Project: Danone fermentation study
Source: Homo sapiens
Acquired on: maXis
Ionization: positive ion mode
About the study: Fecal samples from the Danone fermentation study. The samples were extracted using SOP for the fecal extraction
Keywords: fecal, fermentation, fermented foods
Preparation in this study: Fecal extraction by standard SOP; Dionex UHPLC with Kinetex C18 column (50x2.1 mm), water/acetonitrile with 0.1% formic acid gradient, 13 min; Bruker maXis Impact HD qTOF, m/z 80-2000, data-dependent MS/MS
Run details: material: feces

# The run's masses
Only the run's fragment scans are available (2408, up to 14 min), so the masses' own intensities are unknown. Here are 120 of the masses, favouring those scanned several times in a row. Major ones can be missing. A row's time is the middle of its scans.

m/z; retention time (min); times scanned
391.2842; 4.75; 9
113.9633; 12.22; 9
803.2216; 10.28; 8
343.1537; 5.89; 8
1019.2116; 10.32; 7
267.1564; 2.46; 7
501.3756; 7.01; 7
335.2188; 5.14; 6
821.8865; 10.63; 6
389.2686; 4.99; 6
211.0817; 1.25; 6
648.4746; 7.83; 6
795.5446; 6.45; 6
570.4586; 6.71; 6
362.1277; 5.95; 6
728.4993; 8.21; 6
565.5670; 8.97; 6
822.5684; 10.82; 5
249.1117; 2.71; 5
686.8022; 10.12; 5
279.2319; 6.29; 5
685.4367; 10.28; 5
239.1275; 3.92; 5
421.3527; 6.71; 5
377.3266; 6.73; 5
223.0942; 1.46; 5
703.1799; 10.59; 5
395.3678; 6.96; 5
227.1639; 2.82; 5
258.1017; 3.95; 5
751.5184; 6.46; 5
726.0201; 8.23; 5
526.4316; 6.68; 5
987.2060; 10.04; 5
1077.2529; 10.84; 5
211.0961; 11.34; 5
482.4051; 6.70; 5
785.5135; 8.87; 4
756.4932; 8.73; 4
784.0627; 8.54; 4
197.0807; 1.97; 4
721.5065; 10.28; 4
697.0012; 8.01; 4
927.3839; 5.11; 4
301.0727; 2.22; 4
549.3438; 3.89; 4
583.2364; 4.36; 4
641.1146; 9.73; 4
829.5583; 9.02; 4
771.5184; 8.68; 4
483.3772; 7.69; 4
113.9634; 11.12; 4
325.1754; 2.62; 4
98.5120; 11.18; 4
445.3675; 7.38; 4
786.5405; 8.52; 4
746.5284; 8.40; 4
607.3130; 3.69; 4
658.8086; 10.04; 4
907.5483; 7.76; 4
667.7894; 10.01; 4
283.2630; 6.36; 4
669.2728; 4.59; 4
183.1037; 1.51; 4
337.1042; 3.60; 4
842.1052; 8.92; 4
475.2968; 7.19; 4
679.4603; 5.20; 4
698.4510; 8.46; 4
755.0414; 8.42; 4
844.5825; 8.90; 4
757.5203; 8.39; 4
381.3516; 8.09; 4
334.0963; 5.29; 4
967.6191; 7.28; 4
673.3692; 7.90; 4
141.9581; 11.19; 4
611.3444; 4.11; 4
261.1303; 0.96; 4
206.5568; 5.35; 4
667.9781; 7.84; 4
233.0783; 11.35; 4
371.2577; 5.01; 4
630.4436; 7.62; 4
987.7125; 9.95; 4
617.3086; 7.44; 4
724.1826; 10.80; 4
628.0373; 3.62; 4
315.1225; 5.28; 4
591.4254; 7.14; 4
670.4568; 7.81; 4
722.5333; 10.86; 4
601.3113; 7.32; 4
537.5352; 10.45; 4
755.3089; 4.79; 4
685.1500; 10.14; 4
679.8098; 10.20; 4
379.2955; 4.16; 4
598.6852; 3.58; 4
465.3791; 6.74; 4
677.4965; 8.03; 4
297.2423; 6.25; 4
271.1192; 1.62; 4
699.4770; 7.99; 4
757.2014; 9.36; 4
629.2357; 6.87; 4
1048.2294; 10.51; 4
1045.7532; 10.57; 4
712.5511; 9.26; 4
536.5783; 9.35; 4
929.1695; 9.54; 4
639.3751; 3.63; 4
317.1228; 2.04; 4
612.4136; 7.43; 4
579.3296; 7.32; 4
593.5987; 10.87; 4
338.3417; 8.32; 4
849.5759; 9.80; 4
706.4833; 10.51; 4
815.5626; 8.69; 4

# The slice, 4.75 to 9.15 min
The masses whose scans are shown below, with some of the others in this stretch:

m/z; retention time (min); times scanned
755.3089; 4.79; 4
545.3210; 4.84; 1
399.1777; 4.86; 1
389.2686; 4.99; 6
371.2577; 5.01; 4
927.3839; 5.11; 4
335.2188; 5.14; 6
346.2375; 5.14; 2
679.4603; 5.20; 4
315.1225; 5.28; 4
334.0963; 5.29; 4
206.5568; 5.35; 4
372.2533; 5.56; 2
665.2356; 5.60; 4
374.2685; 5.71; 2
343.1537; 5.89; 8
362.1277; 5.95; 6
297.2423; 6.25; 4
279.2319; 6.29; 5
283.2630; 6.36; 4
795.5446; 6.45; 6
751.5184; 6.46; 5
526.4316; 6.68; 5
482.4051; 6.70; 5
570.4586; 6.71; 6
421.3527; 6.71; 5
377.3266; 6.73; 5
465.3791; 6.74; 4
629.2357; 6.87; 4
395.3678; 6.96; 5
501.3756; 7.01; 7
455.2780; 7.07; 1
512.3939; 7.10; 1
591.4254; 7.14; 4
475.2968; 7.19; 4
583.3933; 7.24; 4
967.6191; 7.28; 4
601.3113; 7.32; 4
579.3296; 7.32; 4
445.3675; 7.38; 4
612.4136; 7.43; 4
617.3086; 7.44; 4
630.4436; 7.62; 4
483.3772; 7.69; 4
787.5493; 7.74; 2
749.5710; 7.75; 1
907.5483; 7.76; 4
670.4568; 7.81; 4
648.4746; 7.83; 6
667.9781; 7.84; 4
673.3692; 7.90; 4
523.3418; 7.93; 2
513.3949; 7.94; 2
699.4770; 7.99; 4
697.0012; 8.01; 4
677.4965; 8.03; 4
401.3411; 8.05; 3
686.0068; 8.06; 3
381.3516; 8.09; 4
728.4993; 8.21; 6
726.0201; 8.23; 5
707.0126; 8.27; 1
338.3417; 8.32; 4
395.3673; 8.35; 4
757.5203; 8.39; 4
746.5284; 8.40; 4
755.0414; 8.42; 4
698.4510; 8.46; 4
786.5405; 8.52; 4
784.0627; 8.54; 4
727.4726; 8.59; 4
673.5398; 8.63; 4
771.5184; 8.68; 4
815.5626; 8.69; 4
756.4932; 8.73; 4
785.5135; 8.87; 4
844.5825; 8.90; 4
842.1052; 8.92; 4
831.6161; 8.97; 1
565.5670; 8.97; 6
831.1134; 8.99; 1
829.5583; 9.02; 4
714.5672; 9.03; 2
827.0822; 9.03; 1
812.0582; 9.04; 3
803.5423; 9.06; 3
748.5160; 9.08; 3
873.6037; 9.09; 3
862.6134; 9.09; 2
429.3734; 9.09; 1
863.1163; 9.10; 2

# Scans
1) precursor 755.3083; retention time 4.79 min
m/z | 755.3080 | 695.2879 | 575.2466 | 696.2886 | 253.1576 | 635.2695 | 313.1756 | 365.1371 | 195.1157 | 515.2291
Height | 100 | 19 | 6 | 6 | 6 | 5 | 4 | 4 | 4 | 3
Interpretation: Composition C34H52NaO17+; not identified further. Estimated probability 0.92.
Peak assignments:
- 195.1157 C15H15+
- 253.1576 C18H21O+
- 313.1756 C18H26NaO3+
- 515.2291 C19H40NaO14+
- 575.2466 C28H40NaO11+
- 695.2879 C32H48NaO15+
- 755.3080 precursor

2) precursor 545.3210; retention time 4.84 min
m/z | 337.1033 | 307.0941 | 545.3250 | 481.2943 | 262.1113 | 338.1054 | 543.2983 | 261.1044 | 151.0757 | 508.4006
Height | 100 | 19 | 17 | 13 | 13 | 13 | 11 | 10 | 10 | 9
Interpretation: Fragments with one fitting formula: 151.0757 C9H11O2+. Candidate ion formulas, none certain: C26H51NaO8P+ 0.18.

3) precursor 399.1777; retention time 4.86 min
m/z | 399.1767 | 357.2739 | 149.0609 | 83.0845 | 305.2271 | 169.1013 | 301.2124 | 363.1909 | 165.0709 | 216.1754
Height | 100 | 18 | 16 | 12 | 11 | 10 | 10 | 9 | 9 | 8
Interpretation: Best ion formula, uncertain: C21H28NaO6+.

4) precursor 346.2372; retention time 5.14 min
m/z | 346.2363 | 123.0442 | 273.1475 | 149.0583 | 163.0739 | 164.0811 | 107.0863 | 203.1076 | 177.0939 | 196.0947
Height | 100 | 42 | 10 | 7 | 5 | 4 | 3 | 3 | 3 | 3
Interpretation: Composition C21H32NO3+; not identified further. Estimated probability 0.93.
Peak assignments:
- 107.0863 C8H11+
- 123.0442 C7H7O2+
- 273.1475 C17H21O3+
- 346.2363 precursor

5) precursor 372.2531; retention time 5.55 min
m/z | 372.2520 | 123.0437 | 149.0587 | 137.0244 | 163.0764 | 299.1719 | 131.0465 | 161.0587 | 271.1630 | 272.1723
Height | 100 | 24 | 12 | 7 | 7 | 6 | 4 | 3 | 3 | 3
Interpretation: Composition C23H34NO3+; not identified further. Estimated probability 0.91.
Peak assignments:
- 123.0437 C7H7O2+
- 149.0587 C9H9O2+
- 161.0587 C10H9O2+
- 372.2520 precursor

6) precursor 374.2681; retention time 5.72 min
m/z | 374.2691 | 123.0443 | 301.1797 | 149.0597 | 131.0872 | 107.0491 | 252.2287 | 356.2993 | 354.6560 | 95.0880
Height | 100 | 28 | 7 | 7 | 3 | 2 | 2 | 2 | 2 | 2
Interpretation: Composition C23H36NO3+; not identified further. Estimated probability 0.97.
Peak assignments:
- 107.0491 C7H7O+
- 123.0443 C7H7O2+
- 149.0597 C9H9O2+
- 301.1797 C19H25O3+
- 374.2691 precursor

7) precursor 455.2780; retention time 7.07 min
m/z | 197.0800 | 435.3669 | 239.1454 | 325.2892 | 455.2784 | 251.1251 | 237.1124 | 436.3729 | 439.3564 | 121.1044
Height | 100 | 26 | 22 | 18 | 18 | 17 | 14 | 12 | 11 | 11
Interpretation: Unassigned.

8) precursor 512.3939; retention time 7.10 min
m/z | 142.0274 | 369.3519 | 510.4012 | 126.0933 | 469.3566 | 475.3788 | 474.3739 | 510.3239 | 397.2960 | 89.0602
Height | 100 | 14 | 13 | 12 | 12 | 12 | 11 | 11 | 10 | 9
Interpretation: Fragments with one fitting formula: 89.0602 C4H9O2+.

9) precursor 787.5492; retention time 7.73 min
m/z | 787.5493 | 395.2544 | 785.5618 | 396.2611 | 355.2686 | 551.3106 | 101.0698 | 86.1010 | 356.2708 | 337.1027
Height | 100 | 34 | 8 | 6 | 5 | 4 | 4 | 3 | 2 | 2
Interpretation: Composition C48H76NaO7+; not identified further. This ion alone may not settle the call. Estimated probability 0.92.
Peak assignments:
- 337.1027 C18H18NaO5+
- 395.2544 C24H36NaO3+
- 396.2611 C24H37NaO3+•
- 787.5493 precursor

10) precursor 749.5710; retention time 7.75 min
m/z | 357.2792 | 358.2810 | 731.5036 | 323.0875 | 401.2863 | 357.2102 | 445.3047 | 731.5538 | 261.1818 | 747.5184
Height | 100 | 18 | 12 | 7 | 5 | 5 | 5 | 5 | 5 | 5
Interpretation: Composition C48H77O6+; not identified further. Estimated probability 0.96.
Peak assignments:
- 357.2792 C24H37O2+

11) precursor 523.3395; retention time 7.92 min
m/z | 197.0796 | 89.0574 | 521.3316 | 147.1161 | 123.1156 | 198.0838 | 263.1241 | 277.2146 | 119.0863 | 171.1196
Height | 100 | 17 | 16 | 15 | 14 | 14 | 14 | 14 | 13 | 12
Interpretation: Fragments with one fitting formula: 147.1161 C11H15+.

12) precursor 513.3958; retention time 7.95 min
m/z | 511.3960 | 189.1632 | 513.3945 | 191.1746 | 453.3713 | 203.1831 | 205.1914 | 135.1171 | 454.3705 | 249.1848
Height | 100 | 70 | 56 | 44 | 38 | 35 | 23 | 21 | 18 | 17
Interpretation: Composition C33H53O4+; not identified further. This scan alone may not settle the call. Some main peaks are unassigned, so the spectrum may be mixed.

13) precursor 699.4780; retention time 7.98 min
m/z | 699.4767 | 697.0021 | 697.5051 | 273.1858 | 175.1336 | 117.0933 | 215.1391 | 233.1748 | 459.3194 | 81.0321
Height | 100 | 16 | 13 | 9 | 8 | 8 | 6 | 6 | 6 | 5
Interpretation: Best ion formula, uncertain: C40H68NaO8+. This ion alone may not settle the call.

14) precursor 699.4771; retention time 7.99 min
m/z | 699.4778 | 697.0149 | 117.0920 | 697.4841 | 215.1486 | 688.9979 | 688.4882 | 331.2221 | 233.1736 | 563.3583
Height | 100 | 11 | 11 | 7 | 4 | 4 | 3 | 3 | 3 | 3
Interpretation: Best ion formula, uncertain: C40H68NaO8+. This ion alone may not settle the call.

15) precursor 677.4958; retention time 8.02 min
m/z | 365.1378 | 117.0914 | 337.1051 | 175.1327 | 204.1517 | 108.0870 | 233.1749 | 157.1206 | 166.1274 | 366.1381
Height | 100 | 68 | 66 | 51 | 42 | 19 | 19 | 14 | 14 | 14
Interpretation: Best ion formula, uncertain: C40H69O8+. This scan alone may not settle the call.

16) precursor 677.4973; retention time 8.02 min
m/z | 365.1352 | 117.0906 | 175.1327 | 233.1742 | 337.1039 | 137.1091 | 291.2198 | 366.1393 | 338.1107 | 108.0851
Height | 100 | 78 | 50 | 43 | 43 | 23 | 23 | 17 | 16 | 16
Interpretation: Best ion formula, uncertain: C40H69O8+. This scan alone may not settle the call.

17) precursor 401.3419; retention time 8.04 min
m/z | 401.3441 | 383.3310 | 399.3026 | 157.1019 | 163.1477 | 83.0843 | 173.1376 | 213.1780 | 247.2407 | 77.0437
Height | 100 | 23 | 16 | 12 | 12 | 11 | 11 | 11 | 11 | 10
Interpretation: Neutral losses: H2O to 383.3310. Fragments with one fitting formula: 163.1477 C12H19+.

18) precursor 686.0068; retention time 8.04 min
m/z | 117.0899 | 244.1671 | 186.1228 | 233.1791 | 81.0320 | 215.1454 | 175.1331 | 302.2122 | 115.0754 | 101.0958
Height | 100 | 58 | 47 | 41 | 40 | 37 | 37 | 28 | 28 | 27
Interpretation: Fragments with one fitting formula: 115.0754 C6H11O2+.

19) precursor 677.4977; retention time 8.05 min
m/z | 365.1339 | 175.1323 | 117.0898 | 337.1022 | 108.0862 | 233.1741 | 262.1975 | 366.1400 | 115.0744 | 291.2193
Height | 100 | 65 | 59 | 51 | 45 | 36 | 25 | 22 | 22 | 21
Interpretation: Best ion formula, uncertain: C40H69O8+. This scan alone may not settle the call.

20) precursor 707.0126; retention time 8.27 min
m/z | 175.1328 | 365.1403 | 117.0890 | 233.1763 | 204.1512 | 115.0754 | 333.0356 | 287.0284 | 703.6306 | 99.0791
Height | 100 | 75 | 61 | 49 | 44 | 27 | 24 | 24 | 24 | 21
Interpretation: Fragments with one fitting formula: 115.0754 C6H11O2+.

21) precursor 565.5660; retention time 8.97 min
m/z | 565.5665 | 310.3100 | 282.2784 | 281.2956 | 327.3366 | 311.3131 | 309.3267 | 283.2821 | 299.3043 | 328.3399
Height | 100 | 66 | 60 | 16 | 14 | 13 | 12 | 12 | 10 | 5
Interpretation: [M+H]+ of C36H72N2O2; probably N-[2-(hexadecanoylamino)ethyl]octadecanamide, CCCCCCCCCCCCCCCCCC(=O)NCCNC(=O)CCCCCCCCCCCCCCC or a near isomer. Estimated probability 0.72.
Peak assignments:
- 281.2956 C18H37N2+
- 282.2784 C18H36NO+
- 299.3043 C18H39N2O+
- 309.3267 C20H41N2+
- 310.3100 C20H40NO+
- 327.3366 C20H43N2O+
- 565.5665 precursor

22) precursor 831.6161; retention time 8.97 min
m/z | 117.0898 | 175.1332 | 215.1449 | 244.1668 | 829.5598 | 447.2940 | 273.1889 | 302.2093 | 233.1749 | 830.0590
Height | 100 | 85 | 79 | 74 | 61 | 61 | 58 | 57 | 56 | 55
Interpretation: No confident match or formula.

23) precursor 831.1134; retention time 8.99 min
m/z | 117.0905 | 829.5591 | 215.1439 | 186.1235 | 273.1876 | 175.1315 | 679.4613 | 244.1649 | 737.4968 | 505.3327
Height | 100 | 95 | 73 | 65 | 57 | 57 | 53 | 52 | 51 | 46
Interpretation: Unknown.

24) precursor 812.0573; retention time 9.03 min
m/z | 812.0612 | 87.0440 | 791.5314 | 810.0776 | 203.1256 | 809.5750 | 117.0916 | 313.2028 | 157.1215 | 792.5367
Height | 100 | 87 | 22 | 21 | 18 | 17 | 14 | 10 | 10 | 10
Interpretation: Fragments with one fitting formula: 117.0916 C6H13O2+, 87.0440 C4H7O2+.

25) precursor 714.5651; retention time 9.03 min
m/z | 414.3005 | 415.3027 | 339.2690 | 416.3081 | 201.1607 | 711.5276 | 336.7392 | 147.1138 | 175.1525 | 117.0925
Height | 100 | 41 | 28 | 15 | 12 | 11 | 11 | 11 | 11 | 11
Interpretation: Composition C44H76NO6+; not identified further. Estimated probability 0.93.
Peak assignments:
- 339.2690 C24H35O+
- 414.3005 C26H40NO3+

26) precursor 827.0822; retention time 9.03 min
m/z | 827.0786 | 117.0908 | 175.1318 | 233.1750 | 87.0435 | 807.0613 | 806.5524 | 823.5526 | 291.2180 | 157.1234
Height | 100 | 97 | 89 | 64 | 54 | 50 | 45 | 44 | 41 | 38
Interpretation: Fragments with one fitting formula: 117.0908 C6H13O2+, 87.0435 C4H7O2+.

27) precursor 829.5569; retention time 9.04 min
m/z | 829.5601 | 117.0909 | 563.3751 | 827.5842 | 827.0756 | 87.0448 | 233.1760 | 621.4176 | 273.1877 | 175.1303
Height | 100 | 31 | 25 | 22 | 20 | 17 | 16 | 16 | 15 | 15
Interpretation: Fragments with one fitting formula: 117.0909 C6H13O2+, 87.0448 C4H7O2+.

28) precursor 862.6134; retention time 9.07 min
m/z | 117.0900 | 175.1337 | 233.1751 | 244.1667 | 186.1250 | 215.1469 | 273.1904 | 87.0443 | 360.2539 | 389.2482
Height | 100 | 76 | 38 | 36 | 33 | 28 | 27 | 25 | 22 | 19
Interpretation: Fragments with one fitting formula: 87.0443 C4H7O2+.

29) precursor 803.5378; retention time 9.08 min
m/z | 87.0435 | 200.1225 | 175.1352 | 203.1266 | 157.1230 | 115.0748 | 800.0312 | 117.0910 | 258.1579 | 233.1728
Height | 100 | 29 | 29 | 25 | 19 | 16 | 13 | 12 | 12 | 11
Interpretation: Best ion formula, uncertain: C48H76NaO8+. This scan alone may not settle the call. Estimated probability 0.66.
Peak assignments:
- 87.0435 C4H7O2+
- 115.0748 C6H11O2+
- 117.0910 C6H13O2+
- 157.1230 C9H17O2+
- 203.1266 C10H19O4+
- 258.1579 C15H23NaO2+•

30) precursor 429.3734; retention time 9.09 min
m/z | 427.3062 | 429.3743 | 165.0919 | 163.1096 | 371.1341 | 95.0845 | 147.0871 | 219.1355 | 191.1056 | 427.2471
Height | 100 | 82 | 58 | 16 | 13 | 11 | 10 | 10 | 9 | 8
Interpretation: Composition C29H49O2+; not identified further. This scan alone may not settle the call.

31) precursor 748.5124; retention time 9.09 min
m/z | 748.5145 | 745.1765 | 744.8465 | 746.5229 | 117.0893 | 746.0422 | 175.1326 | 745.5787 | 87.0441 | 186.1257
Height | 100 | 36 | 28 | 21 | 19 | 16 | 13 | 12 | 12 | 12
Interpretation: Fragments with one fitting formula: 87.0441 C4H7O2+.

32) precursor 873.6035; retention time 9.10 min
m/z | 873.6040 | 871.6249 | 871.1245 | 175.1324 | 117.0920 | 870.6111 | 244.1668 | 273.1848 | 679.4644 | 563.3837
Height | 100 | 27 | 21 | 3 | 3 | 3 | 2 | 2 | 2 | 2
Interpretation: No annotation.

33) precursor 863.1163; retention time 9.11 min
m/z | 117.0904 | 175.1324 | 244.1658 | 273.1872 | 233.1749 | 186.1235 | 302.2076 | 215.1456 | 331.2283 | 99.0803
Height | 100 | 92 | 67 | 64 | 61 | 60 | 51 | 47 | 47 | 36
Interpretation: Fragments with one fitting formula: 99.0803 C6H11O+.

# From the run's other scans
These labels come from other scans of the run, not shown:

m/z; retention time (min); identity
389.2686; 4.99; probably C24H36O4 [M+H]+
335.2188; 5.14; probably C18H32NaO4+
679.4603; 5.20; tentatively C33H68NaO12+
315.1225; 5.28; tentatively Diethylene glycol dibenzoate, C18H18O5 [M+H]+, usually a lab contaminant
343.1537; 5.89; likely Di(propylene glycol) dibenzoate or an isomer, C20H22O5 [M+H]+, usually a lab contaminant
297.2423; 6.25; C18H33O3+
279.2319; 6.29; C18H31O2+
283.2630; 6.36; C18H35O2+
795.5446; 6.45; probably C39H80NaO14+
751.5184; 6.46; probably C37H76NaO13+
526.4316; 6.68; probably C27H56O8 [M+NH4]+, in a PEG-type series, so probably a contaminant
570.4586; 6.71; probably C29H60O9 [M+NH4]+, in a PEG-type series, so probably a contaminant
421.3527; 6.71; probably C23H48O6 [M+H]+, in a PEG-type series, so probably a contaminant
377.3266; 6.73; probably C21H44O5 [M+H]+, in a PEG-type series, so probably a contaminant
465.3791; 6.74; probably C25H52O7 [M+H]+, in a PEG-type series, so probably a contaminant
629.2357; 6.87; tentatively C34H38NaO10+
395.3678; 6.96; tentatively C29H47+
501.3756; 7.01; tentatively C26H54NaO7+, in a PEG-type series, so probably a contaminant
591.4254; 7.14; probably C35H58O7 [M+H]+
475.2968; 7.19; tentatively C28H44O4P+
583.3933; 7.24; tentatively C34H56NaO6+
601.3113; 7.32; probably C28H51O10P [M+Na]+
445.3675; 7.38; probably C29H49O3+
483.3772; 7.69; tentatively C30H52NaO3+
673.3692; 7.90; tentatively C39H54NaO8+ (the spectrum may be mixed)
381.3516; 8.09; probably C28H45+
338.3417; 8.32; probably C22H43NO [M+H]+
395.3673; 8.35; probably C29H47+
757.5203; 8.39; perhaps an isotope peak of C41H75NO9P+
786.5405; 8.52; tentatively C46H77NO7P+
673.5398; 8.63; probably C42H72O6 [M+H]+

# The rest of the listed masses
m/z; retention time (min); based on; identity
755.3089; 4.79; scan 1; C34H52NaO17+
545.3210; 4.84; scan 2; no label
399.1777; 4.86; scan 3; tentatively C21H28NaO6+
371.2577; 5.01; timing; probably [M+H-H2O]+ of the molecule that gives 389.2686 (C24H36O4)
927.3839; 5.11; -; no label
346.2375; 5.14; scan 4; C21H32NO3+
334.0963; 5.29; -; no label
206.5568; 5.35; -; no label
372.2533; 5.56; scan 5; C23H34NO3+
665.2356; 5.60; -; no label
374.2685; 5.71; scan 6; C23H36NO3+
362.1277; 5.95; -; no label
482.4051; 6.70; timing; probably [M+NH4]+ of the molecule that gives 465.3791 (C25H52O7), in a PEG-type series, so probably a contaminant
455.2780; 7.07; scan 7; no label
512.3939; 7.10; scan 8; no label
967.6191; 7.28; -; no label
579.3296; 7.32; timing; probably [M+H]+ of the molecule that gives 601.3113 (C28H51O10P)
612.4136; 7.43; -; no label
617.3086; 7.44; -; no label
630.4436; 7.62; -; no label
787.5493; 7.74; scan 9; probably C48H76NaO7+
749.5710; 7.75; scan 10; C48H77O6+
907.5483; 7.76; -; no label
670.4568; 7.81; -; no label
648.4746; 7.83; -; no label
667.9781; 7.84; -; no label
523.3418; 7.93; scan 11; no label
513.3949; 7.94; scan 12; probably C33H53O4+ (the spectrum may be mixed)
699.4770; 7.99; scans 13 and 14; tentatively C40H68NaO8+
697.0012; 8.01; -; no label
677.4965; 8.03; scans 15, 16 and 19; tentatively C40H69O8+
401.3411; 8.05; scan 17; no label
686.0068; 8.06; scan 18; no label
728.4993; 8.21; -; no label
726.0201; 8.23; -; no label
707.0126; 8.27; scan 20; no label
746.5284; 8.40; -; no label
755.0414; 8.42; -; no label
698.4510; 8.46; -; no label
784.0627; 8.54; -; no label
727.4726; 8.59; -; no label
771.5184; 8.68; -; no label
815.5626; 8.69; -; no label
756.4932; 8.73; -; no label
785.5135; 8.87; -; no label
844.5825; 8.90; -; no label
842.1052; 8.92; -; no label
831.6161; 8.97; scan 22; no label
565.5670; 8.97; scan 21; likely N-[2-(hexadecanoylamino)ethyl]octadecanamide or an isomer, C36H72N2O2 [M+H]+, usually a lab contaminant
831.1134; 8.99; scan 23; no label
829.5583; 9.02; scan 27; no label
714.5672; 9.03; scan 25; C44H76NO6+
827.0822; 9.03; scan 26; no label
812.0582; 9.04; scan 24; no label
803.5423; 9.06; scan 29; tentatively C48H76NaO8+
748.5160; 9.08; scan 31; no label
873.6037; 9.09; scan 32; no label
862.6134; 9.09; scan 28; no label
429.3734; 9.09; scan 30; probably C29H49O2+
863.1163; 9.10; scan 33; no label

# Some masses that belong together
- At 4.99 min, 2 masses probably come from one molecule, C24H36O4: 389.2686 [M+H]+ and 371.2577 [M+H-H2O]+.
- At 6.74 min, 2 masses probably come from one molecule, C25H52O7, in a PEG-type series, so probably a contaminant: 465.3791 [M+H]+ and 482.4051 [M+NH4]+.
- At 7.32 min, 2 masses probably come from one molecule, C28H51O10P: 601.3113 [M+Na]+ and 579.3296 [M+H]+.